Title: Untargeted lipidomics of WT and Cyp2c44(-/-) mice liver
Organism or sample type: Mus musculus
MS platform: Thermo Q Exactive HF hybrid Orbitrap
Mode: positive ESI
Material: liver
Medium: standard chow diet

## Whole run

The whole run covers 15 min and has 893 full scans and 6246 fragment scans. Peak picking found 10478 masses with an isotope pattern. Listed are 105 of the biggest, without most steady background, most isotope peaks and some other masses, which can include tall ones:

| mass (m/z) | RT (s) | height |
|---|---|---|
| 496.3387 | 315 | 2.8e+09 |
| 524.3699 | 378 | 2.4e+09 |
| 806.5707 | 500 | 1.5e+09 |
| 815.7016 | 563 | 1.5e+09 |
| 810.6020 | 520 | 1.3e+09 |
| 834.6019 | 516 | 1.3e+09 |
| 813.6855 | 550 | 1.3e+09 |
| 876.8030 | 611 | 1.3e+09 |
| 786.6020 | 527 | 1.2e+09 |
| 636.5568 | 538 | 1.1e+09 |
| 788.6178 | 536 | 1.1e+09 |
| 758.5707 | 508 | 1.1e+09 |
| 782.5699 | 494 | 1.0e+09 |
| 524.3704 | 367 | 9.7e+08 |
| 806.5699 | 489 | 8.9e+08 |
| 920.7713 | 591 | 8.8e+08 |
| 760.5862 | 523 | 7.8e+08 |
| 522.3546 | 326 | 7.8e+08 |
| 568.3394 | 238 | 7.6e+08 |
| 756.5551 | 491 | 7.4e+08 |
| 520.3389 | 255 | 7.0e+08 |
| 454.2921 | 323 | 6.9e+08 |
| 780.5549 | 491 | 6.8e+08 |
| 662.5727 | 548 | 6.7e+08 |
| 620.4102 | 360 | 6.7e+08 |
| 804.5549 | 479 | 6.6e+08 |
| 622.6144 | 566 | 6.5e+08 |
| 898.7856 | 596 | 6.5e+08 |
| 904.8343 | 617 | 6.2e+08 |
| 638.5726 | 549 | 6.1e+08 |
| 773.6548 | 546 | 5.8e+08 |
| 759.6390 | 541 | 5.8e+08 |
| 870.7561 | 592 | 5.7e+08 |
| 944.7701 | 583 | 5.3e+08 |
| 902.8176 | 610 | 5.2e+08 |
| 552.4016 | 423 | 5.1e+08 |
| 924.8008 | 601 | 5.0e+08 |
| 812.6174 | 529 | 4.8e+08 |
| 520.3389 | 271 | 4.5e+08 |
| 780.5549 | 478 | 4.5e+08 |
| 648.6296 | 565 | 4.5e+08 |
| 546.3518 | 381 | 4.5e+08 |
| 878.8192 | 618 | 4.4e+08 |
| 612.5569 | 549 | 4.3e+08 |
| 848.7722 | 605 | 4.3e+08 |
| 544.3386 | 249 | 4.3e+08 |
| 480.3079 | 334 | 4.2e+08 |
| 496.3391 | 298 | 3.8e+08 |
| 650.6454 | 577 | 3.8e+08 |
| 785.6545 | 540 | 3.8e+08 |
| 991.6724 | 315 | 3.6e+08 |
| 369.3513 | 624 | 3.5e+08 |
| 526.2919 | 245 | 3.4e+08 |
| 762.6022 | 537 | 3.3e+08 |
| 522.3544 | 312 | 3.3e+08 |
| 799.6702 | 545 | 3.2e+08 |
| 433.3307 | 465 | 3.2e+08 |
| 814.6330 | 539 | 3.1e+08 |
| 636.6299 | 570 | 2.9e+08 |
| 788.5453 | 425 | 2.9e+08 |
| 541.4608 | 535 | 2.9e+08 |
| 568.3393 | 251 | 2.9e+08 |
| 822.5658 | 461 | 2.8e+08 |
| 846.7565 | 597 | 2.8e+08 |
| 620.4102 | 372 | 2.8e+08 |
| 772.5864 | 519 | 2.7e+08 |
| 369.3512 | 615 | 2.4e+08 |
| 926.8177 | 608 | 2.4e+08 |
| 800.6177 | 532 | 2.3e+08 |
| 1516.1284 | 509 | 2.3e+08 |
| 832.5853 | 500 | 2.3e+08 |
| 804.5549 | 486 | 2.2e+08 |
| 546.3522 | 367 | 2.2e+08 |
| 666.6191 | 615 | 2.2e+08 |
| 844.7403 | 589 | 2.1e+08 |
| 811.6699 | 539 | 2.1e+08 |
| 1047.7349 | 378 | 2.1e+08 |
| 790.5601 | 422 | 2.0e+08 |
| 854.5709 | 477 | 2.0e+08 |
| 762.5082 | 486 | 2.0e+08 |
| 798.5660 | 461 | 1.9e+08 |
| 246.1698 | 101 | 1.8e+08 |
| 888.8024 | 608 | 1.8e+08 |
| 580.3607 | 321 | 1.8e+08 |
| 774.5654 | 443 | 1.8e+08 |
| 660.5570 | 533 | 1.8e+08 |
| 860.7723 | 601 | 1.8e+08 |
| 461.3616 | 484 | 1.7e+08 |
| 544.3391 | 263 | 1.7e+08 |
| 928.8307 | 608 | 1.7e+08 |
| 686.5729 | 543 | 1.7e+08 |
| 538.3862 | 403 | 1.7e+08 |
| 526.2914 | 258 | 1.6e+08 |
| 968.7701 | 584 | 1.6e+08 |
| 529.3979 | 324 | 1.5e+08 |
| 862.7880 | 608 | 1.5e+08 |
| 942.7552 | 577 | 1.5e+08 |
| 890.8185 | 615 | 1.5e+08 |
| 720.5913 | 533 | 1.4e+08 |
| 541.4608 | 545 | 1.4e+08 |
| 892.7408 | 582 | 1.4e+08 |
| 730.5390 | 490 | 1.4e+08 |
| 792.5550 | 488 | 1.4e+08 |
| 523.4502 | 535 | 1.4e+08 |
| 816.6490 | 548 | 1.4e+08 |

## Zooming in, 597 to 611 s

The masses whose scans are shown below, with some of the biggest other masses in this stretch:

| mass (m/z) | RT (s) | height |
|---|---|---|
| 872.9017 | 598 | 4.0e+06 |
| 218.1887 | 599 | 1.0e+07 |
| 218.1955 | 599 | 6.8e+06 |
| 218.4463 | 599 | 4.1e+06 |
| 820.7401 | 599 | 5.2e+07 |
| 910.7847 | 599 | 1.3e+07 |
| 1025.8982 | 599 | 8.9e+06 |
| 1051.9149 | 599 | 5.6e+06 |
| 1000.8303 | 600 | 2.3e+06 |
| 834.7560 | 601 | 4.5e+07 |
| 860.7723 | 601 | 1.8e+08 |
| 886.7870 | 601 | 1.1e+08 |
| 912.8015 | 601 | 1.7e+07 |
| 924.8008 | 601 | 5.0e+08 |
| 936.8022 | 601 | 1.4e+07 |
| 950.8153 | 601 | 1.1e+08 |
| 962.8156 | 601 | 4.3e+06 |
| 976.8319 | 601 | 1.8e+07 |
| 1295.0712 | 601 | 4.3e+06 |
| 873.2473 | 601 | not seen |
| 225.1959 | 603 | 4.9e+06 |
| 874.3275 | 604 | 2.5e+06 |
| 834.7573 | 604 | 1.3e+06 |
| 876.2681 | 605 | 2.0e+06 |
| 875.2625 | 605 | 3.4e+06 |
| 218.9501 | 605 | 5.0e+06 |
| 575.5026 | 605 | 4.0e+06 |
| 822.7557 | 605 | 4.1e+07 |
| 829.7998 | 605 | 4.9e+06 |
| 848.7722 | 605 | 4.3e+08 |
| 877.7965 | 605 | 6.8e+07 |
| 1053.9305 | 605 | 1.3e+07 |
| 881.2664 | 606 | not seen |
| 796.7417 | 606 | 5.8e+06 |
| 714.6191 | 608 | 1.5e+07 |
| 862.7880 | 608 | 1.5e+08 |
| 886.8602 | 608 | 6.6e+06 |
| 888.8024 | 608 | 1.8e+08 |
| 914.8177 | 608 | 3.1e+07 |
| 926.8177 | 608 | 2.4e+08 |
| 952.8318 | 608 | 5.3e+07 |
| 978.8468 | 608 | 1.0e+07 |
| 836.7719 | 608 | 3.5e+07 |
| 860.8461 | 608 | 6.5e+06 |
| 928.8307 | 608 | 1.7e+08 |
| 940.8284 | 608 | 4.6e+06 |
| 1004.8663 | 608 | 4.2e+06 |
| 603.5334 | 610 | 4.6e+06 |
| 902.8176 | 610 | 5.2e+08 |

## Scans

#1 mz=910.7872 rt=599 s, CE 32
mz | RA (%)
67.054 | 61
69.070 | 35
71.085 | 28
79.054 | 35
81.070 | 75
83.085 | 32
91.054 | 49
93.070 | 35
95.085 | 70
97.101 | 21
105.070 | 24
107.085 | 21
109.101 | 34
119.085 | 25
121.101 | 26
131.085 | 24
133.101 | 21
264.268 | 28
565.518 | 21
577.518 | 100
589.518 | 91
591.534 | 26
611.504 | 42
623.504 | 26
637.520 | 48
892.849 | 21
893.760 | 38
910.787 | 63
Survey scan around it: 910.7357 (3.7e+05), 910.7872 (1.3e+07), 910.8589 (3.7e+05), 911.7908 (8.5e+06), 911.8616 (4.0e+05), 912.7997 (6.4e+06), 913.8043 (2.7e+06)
Composition C58H104NO6+; not identified further.
Fragment ions: m/z 910.787 precursor; m/z 893.760 C58H101O6+; m/z 637.520 C42H69O4+; m/z 623.504 C41H67O4+; m/z 611.504 C40H67O4+; m/z 591.534 C38H71O4+; m/z 589.518 C38H69O4+; m/z 577.518 C37H69O4+; m/z 565.518 C36H69O4+; m/z 264.268 C18H34N+; m/z 133.101 C10H13+; m/z 131.085 C10H11+; m/z 119.085 C9H11+; m/z 109.101 C8H13+; m/z 107.085 C8H11+; m/z 105.070 C8H9+; m/z 97.101 C7H13+; m/z 95.085 C7H11+; m/z 93.070 C7H9+; m/z 91.054 C7H7+; m/z 83.085 C6H11+; m/z 81.070 C6H9+; m/z 79.054 C6H7+; m/z 71.085 C5H11+; m/z 69.070 C5H9+; m/z 67.054 C5H7+

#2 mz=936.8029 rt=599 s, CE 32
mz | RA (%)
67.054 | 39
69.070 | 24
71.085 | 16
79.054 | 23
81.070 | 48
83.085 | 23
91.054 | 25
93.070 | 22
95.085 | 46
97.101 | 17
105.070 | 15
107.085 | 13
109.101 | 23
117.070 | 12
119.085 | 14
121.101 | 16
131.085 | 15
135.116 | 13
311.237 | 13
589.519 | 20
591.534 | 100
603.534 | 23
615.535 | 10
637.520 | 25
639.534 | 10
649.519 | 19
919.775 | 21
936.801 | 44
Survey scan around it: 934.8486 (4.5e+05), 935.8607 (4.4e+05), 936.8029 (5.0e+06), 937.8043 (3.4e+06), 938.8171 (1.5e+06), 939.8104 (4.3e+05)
[M+NH4]+ of TG 57:7, C60H102O6 (rule-based lipid annotation).
Fragment ions: m/z 936.801 precursor; m/z 919.775 C60H103O6+; m/z 649.519 C43H69O4+; m/z 639.534 C42H71O4+; m/z 637.520 C42H69O4+; m/z 615.535 C40H71O4+; m/z 603.534 C39H71O4+; m/z 591.534 C38H71O4+; m/z 589.519 C38H69O4+; m/z 311.237 C22H31O+; m/z 135.116 C10H15+; m/z 131.085 C10H11+; m/z 119.085 C9H11+; m/z 117.070 C9H9+; m/z 109.101 C8H13+; m/z 107.085 C8H11+; m/z 105.070 C8H9+; m/z 97.101 C7H13+; m/z 95.085 C7H11+; m/z 93.070 C7H9+; m/z 91.054 C7H7+; m/z 83.085 C6H11+; m/z 81.070 C6H9+; m/z 79.054 C6H7+; m/z 71.085 C5H11+; m/z 69.070 C5H9+; m/z 67.054 C5H7+

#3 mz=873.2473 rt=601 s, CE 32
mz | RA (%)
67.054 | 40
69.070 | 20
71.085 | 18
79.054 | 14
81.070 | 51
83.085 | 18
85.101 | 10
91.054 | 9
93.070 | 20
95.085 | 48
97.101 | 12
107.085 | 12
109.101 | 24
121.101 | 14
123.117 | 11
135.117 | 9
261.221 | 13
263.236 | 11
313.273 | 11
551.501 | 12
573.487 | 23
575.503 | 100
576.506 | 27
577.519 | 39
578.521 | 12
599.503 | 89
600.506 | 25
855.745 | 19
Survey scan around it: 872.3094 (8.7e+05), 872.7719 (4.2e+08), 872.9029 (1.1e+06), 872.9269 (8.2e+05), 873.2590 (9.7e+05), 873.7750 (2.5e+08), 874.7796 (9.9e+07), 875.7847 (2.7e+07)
By mass alone: 135.117 C10H15+, 109.101 C8H13+, 107.085 C8H11+, 97.101 C7H13+, 95.085 C7H11+, 93.070 C7H9+, 91.054 C7H7+, 85.101 C6H13+, 83.085 C6H11+, 81.070 C6H9+, 79.054 C6H7+, 71.085 C5H11+, 69.070 C5H9+, 67.054 C5H7+.

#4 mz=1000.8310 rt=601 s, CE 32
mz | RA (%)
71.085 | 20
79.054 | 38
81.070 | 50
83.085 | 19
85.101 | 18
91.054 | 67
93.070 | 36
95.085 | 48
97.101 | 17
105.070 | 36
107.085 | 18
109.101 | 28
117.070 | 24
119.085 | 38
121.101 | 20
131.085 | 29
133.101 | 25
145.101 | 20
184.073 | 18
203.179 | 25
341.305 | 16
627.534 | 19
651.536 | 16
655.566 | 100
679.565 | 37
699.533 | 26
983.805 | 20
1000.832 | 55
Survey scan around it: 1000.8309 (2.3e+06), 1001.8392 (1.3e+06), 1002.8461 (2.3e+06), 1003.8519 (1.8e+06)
Ion formula probably C65H110NO6+.
Fragment ions: m/z 1000.832 precursor; m/z 983.805 C65H107O6+; m/z 699.533 C47H71O4+; m/z 679.565 C45H75O4+; m/z 655.566 C43H75O4+; m/z 651.536 C43H71O4+; m/z 627.534 C41H71O4+; m/z 341.305 C21H41O3+; m/z 203.179 C15H23+; m/z 145.101 C11H13+; m/z 133.101 C10H13+; m/z 131.085 C10H11+; m/z 119.085 C9H11+; m/z 117.070 C9H9+; m/z 109.101 C8H13+; m/z 107.085 C8H11+; m/z 105.070 C8H9+; m/z 97.101 C7H13+; m/z 95.085 C7H11+; m/z 93.070 C7H9+; m/z 91.054 C7H7+; m/z 85.101 C6H13+; m/z 83.085 C6H11+; m/z 81.070 C6H9+; m/z 79.054 C6H7+; m/z 71.085 C5H11+

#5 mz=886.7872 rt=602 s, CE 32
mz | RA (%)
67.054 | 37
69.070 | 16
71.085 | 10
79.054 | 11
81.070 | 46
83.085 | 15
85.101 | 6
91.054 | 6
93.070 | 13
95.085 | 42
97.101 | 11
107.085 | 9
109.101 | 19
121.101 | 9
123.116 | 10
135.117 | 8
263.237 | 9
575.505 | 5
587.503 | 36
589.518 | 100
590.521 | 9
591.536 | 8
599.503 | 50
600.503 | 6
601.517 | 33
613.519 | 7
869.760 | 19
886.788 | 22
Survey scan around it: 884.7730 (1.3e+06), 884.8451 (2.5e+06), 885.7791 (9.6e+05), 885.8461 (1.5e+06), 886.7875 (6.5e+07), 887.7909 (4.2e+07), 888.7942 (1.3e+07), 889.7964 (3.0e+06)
Lipid: TG 53:4 (C56H100O6, [M+NH4]+).
Fragment ions: m/z 886.788 precursor; m/z 869.760 C56H101O6+; m/z 613.519 C40H69O4+; m/z 601.517 C39H69O4+; m/z 599.503 C39H67O4+; m/z 591.536 C38H71O4+; m/z 589.518 C38H69O4+; m/z 587.503 C38H67O4+; m/z 575.505 C37H67O4+; m/z 263.237 C18H31O+; m/z 135.117 C10H15+; m/z 109.101 C8H13+; m/z 107.085 C8H11+; m/z 97.101 C7H13+; m/z 95.085 C7H11+; m/z 93.070 C7H9+; m/z 91.054 C7H7+; m/z 85.101 C6H13+; m/z 83.085 C6H11+; m/z 81.070 C6H9+; m/z 79.054 C6H7+; m/z 71.085 C5H11+; m/z 69.070 C5H9+; m/z 67.054 C5H7+

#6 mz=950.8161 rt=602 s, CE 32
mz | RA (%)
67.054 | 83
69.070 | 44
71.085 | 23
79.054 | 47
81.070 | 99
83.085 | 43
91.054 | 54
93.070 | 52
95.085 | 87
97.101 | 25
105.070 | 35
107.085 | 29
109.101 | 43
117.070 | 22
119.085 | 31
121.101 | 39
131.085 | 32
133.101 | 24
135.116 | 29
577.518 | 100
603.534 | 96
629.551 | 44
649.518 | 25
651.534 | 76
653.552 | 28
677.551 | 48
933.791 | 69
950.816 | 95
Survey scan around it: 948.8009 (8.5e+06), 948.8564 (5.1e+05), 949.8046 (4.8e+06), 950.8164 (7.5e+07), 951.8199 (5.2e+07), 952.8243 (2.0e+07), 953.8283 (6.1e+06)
[M+NH4]+ of TG 58:7, C61H104O6 (rule-based lipid annotation).
Fragment ions: m/z 950.816 precursor; m/z 933.791 C61H105O6+; m/z 677.551 C45H73O4+; m/z 653.552 C43H73O4+; m/z 651.534 C43H71O4+; m/z 649.518 C43H69O4+; m/z 629.551 C41H73O4+; m/z 603.534 C39H71O4+; m/z 577.518 C37H69O4+; m/z 135.116 C10H15+; m/z 133.101 C10H13+; m/z 131.085 C10H11+; m/z 119.085 C9H11+; m/z 117.070 C9H9+; m/z 109.101 C8H13+; m/z 107.085 C8H11+; m/z 105.070 C8H9+; m/z 97.101 C7H13+; m/z 95.085 C7H11+; m/z 93.070 C7H9+; m/z 91.054 C7H7+; m/z 83.085 C6H11+; m/z 81.070 C6H9+; m/z 79.054 C6H7+; m/z 71.085 C5H11+; m/z 69.070 C5H9+; m/z 67.054 C5H7+

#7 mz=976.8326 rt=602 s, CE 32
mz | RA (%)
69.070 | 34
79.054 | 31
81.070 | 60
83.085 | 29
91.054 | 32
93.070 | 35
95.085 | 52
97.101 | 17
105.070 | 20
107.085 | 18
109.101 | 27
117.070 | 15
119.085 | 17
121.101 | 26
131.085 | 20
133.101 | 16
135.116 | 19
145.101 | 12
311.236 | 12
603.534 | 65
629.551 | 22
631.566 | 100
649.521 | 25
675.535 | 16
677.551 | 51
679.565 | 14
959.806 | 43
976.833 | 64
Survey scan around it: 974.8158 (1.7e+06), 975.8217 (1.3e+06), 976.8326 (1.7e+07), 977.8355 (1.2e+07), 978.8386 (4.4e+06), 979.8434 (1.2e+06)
triacylglycerol; TG 60:8; C63H106O6; [M+NH4]+.
Fragment ions: m/z 976.833 precursor; m/z 959.806 C63H107O6+; m/z 679.565 C45H75O4+; m/z 677.551 C45H73O4+; m/z 675.535 C45H71O4+; m/z 649.521 C43H69O4+; m/z 631.566 C41H75O4+; m/z 629.551 C41H73O4+; m/z 603.534 C39H71O4+; m/z 311.236 C22H31O+; m/z 145.101 C11H13+; m/z 135.116 C10H15+; m/z 133.101 C10H13+; m/z 131.085 C10H11+; m/z 119.085 C9H11+; m/z 117.070 C9H9+; m/z 109.101 C8H13+; m/z 107.085 C8H11+; m/z 105.070 C8H9+; m/z 97.101 C7H13+; m/z 95.085 C7H11+; m/z 93.070 C7H9+; m/z 91.054 C7H7+; m/z 83.085 C6H11+; m/z 81.070 C6H9+; m/z 79.054 C6H7+; m/z 69.070 C5H9+

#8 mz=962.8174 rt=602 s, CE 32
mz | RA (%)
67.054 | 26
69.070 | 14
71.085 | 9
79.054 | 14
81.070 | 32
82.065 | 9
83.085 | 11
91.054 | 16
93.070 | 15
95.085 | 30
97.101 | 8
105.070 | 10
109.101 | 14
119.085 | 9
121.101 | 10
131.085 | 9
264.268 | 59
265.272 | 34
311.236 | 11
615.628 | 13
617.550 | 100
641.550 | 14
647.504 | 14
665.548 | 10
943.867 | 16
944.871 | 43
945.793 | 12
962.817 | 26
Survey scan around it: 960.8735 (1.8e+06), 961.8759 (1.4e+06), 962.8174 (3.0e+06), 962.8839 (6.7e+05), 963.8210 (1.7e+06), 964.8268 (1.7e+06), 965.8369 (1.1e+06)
Ion formula probably C62H108NO6+. Class: Glycerolipids.
Fragment ions: m/z 962.817 precursor; m/z 945.793 C62H105O6+; m/z 665.548 C44H73O4+; m/z 647.504 C43H67O4+; m/z 641.550 C42H73O4+; m/z 617.550 C40H73O4+; m/z 311.236 C22H31O+; m/z 264.268 C18H34N+; m/z 131.085 C10H11+; m/z 119.085 C9H11+; m/z 109.101 C8H13+; m/z 105.070 C8H9+; m/z 97.101 C7H13+; m/z 95.085 C7H11+; m/z 93.070 C7H9+; m/z 91.054 C7H7+; m/z 83.085 C6H11+; m/z 81.070 C6H9+; m/z 79.054 C6H7+; m/z 71.085 C5H11+; m/z 69.070 C5H9+; m/z 67.054 C5H7+

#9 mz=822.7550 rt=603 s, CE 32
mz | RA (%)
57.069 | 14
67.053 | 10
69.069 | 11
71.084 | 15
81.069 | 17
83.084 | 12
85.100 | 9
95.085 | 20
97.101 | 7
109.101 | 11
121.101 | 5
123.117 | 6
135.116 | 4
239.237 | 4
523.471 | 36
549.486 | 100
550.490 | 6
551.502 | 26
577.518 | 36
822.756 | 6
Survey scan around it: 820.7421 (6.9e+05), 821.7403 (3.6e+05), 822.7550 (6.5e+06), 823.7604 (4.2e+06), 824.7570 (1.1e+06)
triacylglycerol; TG 48:1; C51H96O6; [M+NH4]+.
Fragment ions: m/z 822.756 precursor; m/z 577.518 C37H69O4+; m/z 551.502 C35H67O4+; m/z 549.486 C35H65O4+; m/z 523.471 C33H63O4+; m/z 239.237 C16H31O+; m/z 135.116 C10H15+; m/z 109.101 C8H13+; m/z 97.101 C7H13+; m/z 95.085 C7H11+; m/z 85.100 C6H13+; m/z 83.084 C6H11+; m/z 81.069 C6H9+; m/z 71.084 C5H11+; m/z 69.069 C5H9+; m/z 67.053 C5H7+; m/z 57.069 C4H9+

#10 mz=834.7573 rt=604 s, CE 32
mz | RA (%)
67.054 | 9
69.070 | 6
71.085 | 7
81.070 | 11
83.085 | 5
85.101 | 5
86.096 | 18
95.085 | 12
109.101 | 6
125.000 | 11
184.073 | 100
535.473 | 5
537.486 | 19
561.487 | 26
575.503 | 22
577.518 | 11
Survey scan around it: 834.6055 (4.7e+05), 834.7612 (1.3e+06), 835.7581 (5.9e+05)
Formula only (level 4): ion C52H100NO6+; adduct uncertain.
Fragment ions: m/z 577.518 C37H69O4+; m/z 575.503 C37H67O4+; m/z 561.487 C36H65O4+; m/z 537.486 C34H65O4+; m/z 535.473 C34H63O4+; m/z 109.101 C8H13+; m/z 95.085 C7H11+; m/z 86.096 C5H12N+; m/z 85.101 C6H13+; m/z 83.085 C6H11+; m/z 81.070 C6H9+; m/z 71.085 C5H11+; m/z 69.070 C5H9+; m/z 67.054 C5H7+

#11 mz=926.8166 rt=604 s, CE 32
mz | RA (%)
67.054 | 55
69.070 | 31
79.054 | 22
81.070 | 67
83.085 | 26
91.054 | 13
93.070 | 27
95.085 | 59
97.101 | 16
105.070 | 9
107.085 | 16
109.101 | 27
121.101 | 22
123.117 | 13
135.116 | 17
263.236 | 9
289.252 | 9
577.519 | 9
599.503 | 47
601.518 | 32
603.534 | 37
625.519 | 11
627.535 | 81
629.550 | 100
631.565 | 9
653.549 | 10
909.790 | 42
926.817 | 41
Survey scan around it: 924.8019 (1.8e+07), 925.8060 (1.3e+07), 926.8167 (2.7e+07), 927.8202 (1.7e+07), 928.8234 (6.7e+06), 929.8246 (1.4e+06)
triacylglycerol; TG 56:5; C59H104O6; [M+NH4]+. Only the total of carbons and double bonds is known.
Fragment ions: m/z 926.817 precursor; m/z 909.790 C59H105O6+; m/z 653.549 C43H73O4+; m/z 631.565 C41H75O4+; m/z 629.550 C41H73O4+; m/z 627.535 C41H71O4+; m/z 625.519 C41H69O4+; m/z 603.534 C39H71O4+; m/z 601.518 C39H69O4+; m/z 599.503 C39H67O4+; m/z 577.519 C37H69O4+; m/z 289.252 C20H33O+; m/z 263.236 C18H31O+; m/z 135.116 C10H15+; m/z 109.101 C8H13+; m/z 107.085 C8H11+; m/z 105.070 C8H9+; m/z 97.101 C7H13+; m/z 95.085 C7H11+; m/z 93.070 C7H9+; m/z 91.054 C7H7+; m/z 83.085 C6H11+; m/z 81.070 C6H9+; m/z 79.054 C6H7+; m/z 69.070 C5H9+; m/z 67.054 C5H7+

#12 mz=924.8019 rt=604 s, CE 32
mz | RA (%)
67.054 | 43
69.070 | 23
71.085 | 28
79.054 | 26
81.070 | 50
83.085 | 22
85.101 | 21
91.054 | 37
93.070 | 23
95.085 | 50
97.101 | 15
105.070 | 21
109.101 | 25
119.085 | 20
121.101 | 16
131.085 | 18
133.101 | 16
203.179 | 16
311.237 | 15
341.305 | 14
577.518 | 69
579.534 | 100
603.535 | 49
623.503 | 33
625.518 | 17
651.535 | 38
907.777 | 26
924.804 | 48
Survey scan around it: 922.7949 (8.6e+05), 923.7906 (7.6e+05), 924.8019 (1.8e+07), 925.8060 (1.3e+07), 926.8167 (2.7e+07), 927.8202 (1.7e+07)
triacylglycerol; TG 56:6; C59H102O6; [M+NH4]+. Only the total of carbons and double bonds is known.
Fragment ions: m/z 924.804 precursor; m/z 907.777 C59H103O6+; m/z 651.535 C43H71O4+; m/z 625.518 C41H69O4+; m/z 623.503 C41H67O4+; m/z 603.535 C39H71O4+; m/z 579.534 C37H71O4+; m/z 577.518 C37H69O4+; m/z 341.305 C21H41O3+; m/z 311.237 C22H31O+; m/z 203.179 C15H23+; m/z 133.101 C10H13+; m/z 131.085 C10H11+; m/z 119.085 C9H11+; m/z 109.101 C8H13+; m/z 105.070 C8H9+; m/z 97.101 C7H13+; m/z 95.085 C7H11+; m/z 93.070 C7H9+; m/z 91.054 C7H7+; m/z 85.101 C6H13+; m/z 83.085 C6H11+; m/z 81.070 C6H9+; m/z 79.054 C6H7+; m/z 71.085 C5H11+; m/z 69.070 C5H9+; m/z 67.054 C5H7+

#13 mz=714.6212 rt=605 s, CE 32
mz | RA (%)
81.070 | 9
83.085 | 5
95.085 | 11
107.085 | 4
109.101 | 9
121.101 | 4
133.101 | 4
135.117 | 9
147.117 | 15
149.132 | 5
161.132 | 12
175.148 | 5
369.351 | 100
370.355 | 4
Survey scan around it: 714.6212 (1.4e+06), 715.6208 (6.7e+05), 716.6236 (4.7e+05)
cholesteryl ester; CE 22:6; C49H76O2; [M+NH4]+.
Fragment ions: m/z 369.351 C27H45+; m/z 175.148 C13H19+; m/z 161.132 C12H17+; m/z 149.132 C11H17+; m/z 147.117 C11H15+; m/z 135.117 C10H15+; m/z 133.101 C10H13+; m/z 109.101 C8H13+; m/z 107.085 C8H11+; m/z 95.085 C7H11+; m/z 83.085 C6H11+; m/z 81.070 C6H9+

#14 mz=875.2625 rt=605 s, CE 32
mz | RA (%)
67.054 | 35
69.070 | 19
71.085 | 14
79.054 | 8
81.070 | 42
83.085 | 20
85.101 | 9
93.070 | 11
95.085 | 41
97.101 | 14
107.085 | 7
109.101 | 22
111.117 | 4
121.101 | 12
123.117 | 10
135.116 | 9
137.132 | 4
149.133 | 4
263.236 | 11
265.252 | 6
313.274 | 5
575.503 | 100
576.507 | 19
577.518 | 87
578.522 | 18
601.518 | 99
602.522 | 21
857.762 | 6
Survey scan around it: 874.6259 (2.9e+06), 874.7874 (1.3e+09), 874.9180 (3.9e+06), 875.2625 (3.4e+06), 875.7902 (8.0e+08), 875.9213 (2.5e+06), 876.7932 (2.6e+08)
By mass alone: 135.116 C10H15+, 109.101 C8H13+, 107.085 C8H11+, 97.101 C7H13+, 95.085 C7H11+, 93.070 C7H9+, 85.101 C6H13+, 83.085 C6H11+, 81.070 C6H9+, 79.054 C6H7+, 71.085 C5H11+, 69.070 C5H9+, 67.054 C5H7+. The spectrum may be mixed.

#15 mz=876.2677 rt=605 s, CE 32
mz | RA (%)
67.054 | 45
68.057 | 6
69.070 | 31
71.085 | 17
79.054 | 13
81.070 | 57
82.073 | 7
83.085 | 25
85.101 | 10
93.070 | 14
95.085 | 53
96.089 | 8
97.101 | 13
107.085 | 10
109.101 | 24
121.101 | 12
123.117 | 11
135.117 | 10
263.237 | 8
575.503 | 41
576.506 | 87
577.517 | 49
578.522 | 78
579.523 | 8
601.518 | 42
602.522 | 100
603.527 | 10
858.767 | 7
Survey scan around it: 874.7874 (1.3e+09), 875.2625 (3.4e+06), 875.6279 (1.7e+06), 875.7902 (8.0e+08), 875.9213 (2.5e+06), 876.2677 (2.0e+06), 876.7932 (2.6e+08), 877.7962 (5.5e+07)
By mass alone: 135.117 C10H15+, 109.101 C8H13+, 107.085 C8H11+, 97.101 C7H13+, 95.085 C7H11+, 93.070 C7H9+, 85.101 C6H13+, 83.085 C6H11+, 81.070 C6H9+, 79.054 C6H7+, 71.085 C5H11+, 69.070 C5H9+, 67.054 C5H7+. The spectrum may be mixed.

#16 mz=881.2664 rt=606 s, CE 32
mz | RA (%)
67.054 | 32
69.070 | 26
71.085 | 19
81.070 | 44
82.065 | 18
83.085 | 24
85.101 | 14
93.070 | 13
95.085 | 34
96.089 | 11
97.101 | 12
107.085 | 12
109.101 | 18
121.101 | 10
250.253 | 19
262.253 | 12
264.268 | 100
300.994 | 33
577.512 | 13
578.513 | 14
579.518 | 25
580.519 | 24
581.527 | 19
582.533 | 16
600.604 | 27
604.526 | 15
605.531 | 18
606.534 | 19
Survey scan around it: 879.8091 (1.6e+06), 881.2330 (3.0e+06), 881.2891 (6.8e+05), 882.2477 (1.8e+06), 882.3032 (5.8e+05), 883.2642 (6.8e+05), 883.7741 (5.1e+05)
By mass alone: 109.101 C8H13+, 107.085 C8H11+, 97.101 C7H13+, 95.085 C7H11+, 93.070 C7H9+, 85.101 C6H13+, 83.085 C6H11+, 82.065 C5H8N+, 81.070 C6H9+, 71.085 C5H11+, 69.070 C5H9+, 67.054 C5H7+.

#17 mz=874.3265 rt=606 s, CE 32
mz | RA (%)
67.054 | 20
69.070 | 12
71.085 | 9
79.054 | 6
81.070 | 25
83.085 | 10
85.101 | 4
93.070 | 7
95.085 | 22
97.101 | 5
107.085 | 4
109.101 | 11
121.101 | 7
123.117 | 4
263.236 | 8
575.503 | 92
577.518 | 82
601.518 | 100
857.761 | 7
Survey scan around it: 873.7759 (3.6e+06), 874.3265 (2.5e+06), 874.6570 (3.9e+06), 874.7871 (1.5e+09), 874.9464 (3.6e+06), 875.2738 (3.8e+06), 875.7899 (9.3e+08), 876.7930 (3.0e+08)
By mass alone: 109.101 C8H13+, 97.101 C7H13+, 95.085 C7H11+, 93.070 C7H9+, 83.085 C6H11+, 81.070 C6H9+, 79.054 C6H7+, 71.085 C5H11+, 69.070 C5H9+, 67.054 C5H7+. The spectrum may be mixed.

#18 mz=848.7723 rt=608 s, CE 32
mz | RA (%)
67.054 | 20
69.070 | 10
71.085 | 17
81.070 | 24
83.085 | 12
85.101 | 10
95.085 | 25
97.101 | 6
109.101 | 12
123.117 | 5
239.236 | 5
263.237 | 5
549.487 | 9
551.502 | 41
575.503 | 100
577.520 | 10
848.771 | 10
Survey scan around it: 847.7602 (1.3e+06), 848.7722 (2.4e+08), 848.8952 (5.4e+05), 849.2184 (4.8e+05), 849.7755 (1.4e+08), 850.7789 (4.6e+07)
Lipid: TG 50:2 (C53H98O6, [M+NH4]+).
Fragment ions: m/z 848.771 precursor; m/z 577.520 C37H69O4+; m/z 575.503 C37H67O4+; m/z 551.502 C35H67O4+; m/z 549.487 C35H65O4+; m/z 263.237 C18H31O+; m/z 239.236 C16H31O+; m/z 109.101 C8H13+; m/z 97.101 C7H13+; m/z 95.085 C7H11+; m/z 85.101 C6H13+; m/z 83.085 C6H11+; m/z 81.070 C6H9+; m/z 71.085 C5H11+; m/z 69.070 C5H9+; m/z 67.054 C5H7+

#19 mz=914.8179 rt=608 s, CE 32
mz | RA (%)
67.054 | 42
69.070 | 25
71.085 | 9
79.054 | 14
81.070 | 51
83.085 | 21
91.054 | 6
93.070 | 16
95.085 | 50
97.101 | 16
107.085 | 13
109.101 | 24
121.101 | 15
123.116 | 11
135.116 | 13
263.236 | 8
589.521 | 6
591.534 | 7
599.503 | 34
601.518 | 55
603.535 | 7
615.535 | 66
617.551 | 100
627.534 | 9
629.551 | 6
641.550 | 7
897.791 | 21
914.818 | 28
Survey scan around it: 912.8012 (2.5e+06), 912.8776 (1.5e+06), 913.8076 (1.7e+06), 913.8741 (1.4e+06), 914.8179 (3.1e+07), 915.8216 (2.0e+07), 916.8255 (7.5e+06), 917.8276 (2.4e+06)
[M+NH4]+ of TG 55:4, C58H104O6 (rule-based lipid annotation).
Fragment ions: m/z 914.818 precursor; m/z 897.791 C58H105O6+; m/z 641.550 C42H73O4+; m/z 629.551 C41H73O4+; m/z 627.534 C41H71O4+; m/z 617.551 C40H73O4+; m/z 615.535 C40H71O4+; m/z 603.535 C39H71O4+; m/z 601.518 C39H69O4+; m/z 599.503 C39H67O4+; m/z 591.534 C38H71O4+; m/z 589.521 C38H69O4+; m/z 263.236 C18H31O+; m/z 135.116 C10H15+; m/z 109.101 C8H13+; m/z 107.085 C8H11+; m/z 97.101 C7H13+; m/z 95.085 C7H11+; m/z 93.070 C7H9+; m/z 91.054 C7H7+; m/z 83.085 C6H11+; m/z 81.070 C6H9+; m/z 79.054 C6H7+; m/z 71.085 C5H11+; m/z 69.070 C5H9+; m/z 67.054 C5H7+

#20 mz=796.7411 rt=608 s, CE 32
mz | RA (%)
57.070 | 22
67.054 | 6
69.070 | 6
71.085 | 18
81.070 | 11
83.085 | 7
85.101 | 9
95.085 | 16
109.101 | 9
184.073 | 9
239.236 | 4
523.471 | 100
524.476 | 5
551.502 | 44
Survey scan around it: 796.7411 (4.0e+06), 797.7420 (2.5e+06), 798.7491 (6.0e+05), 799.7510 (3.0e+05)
Level 3: TG 46:0 | C49H94O6 | [M+NH4]+. Only the total of carbons and double bonds is known.
Fragment ions: m/z 551.502 C35H67O4+; m/z 523.471 C33H63O4+; m/z 239.236 C16H31O+; m/z 109.101 C8H13+; m/z 95.085 C7H11+; m/z 85.101 C6H13+; m/z 83.085 C6H11+; m/z 81.070 C6H9+; m/z 71.085 C5H11+; m/z 69.070 C5H9+; m/z 67.054 C5H7+; m/z 57.070 C4H9+

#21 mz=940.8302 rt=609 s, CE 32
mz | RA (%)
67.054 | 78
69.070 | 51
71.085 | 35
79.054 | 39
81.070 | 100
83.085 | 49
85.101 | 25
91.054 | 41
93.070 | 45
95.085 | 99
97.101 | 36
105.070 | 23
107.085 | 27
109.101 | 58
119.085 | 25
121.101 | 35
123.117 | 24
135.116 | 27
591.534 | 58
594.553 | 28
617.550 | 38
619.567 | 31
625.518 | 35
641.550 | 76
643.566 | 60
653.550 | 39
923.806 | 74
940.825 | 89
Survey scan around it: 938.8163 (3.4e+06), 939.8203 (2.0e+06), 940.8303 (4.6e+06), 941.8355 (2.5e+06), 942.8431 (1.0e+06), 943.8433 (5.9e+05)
Ion formula probably C58H111NNaO6+. This ion alone may not settle the call.
Fragment ions: m/z 940.825 precursor; m/z 923.806 C58H108NaO6+; m/z 653.550 C41H74NaO4+; m/z 641.550 C40H74NaO4+; m/z 625.518 C39H70NaO4+; m/z 594.553 C39H73NNaO+; m/z 135.116 C10H15+; m/z 119.085 C9H11+; m/z 109.101 C8H13+; m/z 107.085 C8H11+; m/z 105.070 C8H9+; m/z 97.101 C7H13+; m/z 95.085 C7H11+; m/z 93.070 C7H9+; m/z 91.054 C7H7+; m/z 85.101 C6H13+; m/z 83.085 C6H11+; m/z 81.070 C6H9+; m/z 79.054 C6H7+; m/z 71.085 C5H11+; m/z 69.070 C5H9+; m/z 67.054 C5H7+

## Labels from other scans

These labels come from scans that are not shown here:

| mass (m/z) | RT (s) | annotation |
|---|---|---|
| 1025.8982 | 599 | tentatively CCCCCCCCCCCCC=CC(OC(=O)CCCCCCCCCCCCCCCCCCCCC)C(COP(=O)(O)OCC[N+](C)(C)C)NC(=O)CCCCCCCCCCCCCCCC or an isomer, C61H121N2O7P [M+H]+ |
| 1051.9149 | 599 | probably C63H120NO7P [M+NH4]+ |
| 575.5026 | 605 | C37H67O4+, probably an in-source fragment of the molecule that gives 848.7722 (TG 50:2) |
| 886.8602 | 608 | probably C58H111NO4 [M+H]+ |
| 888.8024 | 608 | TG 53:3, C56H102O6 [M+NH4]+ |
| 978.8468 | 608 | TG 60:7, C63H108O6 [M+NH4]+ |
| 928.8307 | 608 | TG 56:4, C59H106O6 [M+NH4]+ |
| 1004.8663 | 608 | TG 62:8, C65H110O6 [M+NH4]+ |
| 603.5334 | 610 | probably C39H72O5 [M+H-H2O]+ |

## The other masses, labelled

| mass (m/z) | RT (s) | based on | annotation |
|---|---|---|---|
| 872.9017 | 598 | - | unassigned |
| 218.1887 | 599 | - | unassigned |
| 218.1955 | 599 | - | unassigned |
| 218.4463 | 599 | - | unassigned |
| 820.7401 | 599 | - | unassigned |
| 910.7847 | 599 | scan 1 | C58H104NO6+ |
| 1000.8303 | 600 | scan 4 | tentatively C65H110NO6+ |
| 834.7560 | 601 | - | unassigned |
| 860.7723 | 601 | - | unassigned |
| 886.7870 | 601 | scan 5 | TG 53:4, C56H100O6 [M+NH4]+ |
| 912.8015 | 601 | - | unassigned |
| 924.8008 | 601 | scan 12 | TG 56:6, C59H102O6 [M+NH4]+ |
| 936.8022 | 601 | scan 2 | TG 57:7, C60H102O6 [M+NH4]+ |
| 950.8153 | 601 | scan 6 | TG 58:7, C61H104O6 [M+NH4]+ |
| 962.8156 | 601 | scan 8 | tentatively C62H108NO6+ |
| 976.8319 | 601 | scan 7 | TG 60:8, C63H106O6 [M+NH4]+ |
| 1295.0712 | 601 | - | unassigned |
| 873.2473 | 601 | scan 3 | unassigned |
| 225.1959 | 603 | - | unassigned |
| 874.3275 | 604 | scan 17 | unassigned |
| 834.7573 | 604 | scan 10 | C52H100NO6+ |
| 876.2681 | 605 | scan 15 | unassigned |
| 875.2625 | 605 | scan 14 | unassigned |
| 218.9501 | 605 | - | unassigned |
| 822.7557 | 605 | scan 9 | TG 48:1, C51H96O6 [M+NH4]+ |
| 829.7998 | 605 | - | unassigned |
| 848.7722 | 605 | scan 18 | TG 50:2, C53H98O6 [M+NH4]+ |
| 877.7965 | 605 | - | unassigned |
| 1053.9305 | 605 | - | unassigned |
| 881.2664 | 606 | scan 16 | unassigned |
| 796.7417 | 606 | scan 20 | TG 46:0, C49H94O6 [M+NH4]+ |
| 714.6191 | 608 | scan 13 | CE 22:6, C49H76O2 [M+NH4]+ |
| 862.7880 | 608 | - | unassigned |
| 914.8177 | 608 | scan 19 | TG 55:4, C58H104O6 [M+NH4]+ |
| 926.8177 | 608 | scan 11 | TG 56:5, C59H104O6 [M+NH4]+ |
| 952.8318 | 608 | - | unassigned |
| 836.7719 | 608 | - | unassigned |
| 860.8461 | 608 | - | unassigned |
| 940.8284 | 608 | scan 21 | tentatively C58H111NNaO6+ |
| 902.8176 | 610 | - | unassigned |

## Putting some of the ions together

- At 605 s, 2 masses probably come from one molecule, TG 50:2 (C53H98O6): 848.7722 [M+NH4]+ and 575.5026 fragment.